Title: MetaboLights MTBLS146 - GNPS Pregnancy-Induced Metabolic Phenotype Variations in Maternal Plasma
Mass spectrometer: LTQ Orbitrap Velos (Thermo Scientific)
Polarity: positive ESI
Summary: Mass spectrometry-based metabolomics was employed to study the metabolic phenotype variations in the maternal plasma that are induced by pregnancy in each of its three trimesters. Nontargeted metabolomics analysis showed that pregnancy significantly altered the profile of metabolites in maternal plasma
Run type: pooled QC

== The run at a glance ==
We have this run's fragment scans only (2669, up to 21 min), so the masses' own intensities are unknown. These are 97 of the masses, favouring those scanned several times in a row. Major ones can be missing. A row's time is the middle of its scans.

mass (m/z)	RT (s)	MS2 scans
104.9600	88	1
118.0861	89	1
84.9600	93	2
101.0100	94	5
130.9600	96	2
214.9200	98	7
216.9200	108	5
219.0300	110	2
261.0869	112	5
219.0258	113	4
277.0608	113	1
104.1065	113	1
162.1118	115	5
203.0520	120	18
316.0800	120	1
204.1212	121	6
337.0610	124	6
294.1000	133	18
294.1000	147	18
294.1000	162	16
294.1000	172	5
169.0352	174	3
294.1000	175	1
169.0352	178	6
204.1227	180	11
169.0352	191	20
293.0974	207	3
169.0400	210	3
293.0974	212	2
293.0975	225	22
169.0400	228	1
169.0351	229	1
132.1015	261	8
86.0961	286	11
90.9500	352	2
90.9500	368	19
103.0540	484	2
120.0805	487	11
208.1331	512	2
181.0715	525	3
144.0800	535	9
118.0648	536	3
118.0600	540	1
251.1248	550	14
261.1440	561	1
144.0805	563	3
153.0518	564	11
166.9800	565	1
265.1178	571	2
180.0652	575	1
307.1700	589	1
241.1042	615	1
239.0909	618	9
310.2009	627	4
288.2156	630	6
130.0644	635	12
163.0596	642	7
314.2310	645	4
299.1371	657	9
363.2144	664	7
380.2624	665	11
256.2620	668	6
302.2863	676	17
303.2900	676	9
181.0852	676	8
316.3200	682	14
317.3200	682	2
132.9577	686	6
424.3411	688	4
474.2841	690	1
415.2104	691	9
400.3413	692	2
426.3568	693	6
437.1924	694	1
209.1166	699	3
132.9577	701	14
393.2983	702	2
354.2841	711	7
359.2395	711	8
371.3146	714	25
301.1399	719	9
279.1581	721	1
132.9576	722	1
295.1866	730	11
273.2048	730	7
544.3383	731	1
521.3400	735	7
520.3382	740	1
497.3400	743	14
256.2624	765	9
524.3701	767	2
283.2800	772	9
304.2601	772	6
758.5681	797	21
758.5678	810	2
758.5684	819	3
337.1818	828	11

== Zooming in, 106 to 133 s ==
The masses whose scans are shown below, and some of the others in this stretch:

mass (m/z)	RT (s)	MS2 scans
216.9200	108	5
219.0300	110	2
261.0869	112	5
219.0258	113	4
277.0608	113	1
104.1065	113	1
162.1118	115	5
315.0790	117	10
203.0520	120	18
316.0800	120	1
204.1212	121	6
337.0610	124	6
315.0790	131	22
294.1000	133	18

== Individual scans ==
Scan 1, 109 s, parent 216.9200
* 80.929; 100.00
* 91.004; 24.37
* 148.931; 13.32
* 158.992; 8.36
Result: Likely inorganic or metal-containing ion. A better scan would help confirm this.

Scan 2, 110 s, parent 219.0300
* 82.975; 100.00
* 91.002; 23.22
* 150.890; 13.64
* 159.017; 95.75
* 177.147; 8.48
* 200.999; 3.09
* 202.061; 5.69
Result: Likely inorganic or metal-containing ion. A better scan would help confirm this.

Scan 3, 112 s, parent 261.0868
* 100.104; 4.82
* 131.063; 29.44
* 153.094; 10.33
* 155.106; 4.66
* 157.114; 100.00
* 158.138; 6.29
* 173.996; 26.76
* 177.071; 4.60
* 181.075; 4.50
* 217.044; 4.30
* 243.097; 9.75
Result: The ion is C8H18N2NaO4S+. A better scan would help confirm this. Some main peaks are unassigned, so the spectrum may be mixed.

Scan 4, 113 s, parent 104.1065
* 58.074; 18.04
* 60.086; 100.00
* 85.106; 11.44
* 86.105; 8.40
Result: Best ion formula, uncertain: C5H14NO+. A better scan would help confirm this. Some main peaks are unassigned, so the spectrum may be mixed.

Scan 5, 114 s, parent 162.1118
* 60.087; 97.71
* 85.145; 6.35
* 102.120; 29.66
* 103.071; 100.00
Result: Best ion formula, uncertain: C7H16NO3+. A better scan would help confirm this. Some main peaks are unassigned, so the spectrum may be mixed.

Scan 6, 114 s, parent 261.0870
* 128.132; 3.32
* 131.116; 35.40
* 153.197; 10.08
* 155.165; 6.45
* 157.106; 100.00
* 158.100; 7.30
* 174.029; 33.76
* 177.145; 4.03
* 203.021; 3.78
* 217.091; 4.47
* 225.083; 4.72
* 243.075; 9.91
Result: The ion is C8H18N2NaO4S+. A better scan would help confirm this.

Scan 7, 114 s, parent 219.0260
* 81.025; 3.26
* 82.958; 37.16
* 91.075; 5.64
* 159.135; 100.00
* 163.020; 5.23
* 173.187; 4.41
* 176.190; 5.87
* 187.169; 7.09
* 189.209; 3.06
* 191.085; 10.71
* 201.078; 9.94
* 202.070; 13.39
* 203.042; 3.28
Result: Likely inorganic or metal-containing ion. A better scan would help confirm this.

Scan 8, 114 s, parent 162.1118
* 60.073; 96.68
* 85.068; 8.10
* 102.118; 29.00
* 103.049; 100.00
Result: Best ion formula, uncertain: C7H16NO3+. A better scan would help confirm this. Some main peaks are unassigned, so the spectrum may be mixed.

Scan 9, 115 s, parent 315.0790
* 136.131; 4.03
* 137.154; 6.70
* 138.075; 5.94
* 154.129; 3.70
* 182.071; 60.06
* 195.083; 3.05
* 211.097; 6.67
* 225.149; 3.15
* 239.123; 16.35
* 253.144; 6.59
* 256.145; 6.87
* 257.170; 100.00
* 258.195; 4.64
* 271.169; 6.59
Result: Best ion formula, uncertain: C10H16N2NaO8+. A better scan would help confirm this. Some main peaks are unassigned, so the spectrum may be mixed.

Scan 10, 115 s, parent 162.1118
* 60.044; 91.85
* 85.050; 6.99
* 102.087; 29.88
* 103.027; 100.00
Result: Best ion formula, uncertain: C7H16NO3+. A better scan would help confirm this.

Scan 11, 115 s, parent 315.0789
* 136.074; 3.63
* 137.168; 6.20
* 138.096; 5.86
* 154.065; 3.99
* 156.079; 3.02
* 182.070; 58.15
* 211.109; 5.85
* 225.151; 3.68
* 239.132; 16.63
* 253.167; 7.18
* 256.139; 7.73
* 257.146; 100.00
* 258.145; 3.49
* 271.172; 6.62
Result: Best ion formula, uncertain: C10H16N2NaO8+. A better scan would help confirm this. Some main peaks are unassigned, so the spectrum may be mixed.

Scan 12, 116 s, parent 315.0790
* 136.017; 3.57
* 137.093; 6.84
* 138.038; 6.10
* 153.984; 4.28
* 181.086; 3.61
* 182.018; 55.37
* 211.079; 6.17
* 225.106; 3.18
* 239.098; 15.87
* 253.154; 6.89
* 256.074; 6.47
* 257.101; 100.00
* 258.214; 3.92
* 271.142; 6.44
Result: Best ion formula, uncertain: C10H16N2NaO8+. A better scan would help confirm this. Some main peaks are unassigned, so the spectrum may be mixed.

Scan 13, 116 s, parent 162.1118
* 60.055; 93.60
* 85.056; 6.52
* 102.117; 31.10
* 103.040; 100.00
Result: Best ion formula, uncertain: C7H16NO3+. A better scan would help confirm this. Some main peaks are unassigned, so the spectrum may be mixed.

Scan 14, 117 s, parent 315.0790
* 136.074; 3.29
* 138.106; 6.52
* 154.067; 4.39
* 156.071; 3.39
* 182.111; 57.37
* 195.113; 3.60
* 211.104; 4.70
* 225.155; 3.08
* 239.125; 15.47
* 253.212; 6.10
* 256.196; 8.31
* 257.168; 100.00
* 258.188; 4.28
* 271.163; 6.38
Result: The ion is C10H16N2NaO8+. A better scan would help confirm this. Some main peaks are unassigned, so the spectrum may be mixed.

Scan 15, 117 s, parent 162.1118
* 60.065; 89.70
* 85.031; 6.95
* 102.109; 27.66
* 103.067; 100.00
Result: Best ion formula, uncertain: C7H16NO3+. A better scan would help confirm this. Some main peaks are unassigned, so the spectrum may be mixed.

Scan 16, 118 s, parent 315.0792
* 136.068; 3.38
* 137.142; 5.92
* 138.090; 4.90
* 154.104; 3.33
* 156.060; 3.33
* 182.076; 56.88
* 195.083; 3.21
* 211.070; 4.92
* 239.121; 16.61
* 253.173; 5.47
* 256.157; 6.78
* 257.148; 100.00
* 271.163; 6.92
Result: Best ion formula, uncertain: C10H16N2NaO8+. A better scan would help confirm this. Some main peaks are unassigned, so the spectrum may be mixed.

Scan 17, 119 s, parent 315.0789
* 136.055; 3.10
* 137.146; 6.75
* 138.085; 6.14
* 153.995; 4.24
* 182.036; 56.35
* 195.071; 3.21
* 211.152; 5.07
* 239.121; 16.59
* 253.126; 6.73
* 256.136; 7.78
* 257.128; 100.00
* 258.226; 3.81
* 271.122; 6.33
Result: Best ion formula, uncertain: C10H16N2NaO8+. A better scan would help confirm this. Some main peaks are unassigned, so the spectrum may be mixed.

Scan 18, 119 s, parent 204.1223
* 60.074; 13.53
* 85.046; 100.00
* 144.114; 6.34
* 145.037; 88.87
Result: Best ion formula, uncertain: C9H18NO4+. A better scan would help confirm this. Some main peaks are unassigned, so the spectrum may be mixed.

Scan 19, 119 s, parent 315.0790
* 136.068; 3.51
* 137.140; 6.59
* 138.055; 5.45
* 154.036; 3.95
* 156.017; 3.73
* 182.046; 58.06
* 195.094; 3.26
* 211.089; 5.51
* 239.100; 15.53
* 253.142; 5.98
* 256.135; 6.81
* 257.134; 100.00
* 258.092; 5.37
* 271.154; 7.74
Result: The ion is C10H16N2NaO8+. A better scan would help confirm this. Some main peaks are unassigned, so the spectrum may be mixed.

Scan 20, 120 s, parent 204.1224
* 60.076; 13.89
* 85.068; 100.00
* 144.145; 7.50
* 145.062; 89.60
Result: The ion is C9H18NO4+. A better scan would help confirm this. Some main peaks are unassigned, so the spectrum may be mixed.

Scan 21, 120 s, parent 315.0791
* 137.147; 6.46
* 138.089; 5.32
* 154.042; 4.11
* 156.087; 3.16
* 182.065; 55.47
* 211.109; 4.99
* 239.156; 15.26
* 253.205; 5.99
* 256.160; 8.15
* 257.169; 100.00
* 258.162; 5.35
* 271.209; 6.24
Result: The ion is C10H16N2NaO8+. A better scan would help confirm this. Some main peaks are unassigned, so the spectrum may be mixed.

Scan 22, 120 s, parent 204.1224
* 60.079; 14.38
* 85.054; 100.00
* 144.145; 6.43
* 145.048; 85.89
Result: The ion is C9H18NO4+. A better scan would help confirm this. Some main peaks are unassigned, so the spectrum may be mixed.

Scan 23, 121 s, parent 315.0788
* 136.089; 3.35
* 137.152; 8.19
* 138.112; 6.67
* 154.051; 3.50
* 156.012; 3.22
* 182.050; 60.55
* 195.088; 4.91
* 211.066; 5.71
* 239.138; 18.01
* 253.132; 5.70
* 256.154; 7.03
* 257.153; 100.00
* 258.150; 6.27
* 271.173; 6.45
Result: The ion is C10H16N2NaO8+. A better scan would help confirm this. Some main peaks are unassigned, so the spectrum may be mixed.

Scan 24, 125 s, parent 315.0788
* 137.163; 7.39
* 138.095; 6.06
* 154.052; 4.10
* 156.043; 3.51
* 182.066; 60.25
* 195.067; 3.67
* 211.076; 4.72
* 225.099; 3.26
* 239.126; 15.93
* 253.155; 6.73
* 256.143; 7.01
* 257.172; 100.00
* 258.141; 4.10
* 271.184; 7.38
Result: Best ion formula, uncertain: C10H16N2NaO8+. A better scan would help confirm this. Some main peaks are unassigned, so the spectrum may be mixed.

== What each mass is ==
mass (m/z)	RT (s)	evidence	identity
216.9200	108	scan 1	probably an inorganic or metal-containing ion
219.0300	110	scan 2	probably an inorganic or metal-containing ion
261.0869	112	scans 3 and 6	probably C8H18N2NaO4S+ (the spectrum may be mixed)
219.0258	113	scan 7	probably an inorganic or metal-containing ion
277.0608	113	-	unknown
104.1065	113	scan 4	tentatively C5H14NO+ (the spectrum may be mixed)
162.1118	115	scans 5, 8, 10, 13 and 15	tentatively C7H16NO3+ (the spectrum may be mixed)
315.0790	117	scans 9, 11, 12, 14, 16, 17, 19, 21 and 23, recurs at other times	tentatively C10H16N2NaO8+ (the spectrum may be mixed) (perhaps background, or a peak's tail)
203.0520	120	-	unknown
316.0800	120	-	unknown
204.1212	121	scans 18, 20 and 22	tentatively C9H18NO4+ (the spectrum may be mixed)
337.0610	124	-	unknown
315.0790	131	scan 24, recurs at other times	tentatively C10H16N2NaO8+ (the spectrum may be mixed) (perhaps background, or a peak's tail)
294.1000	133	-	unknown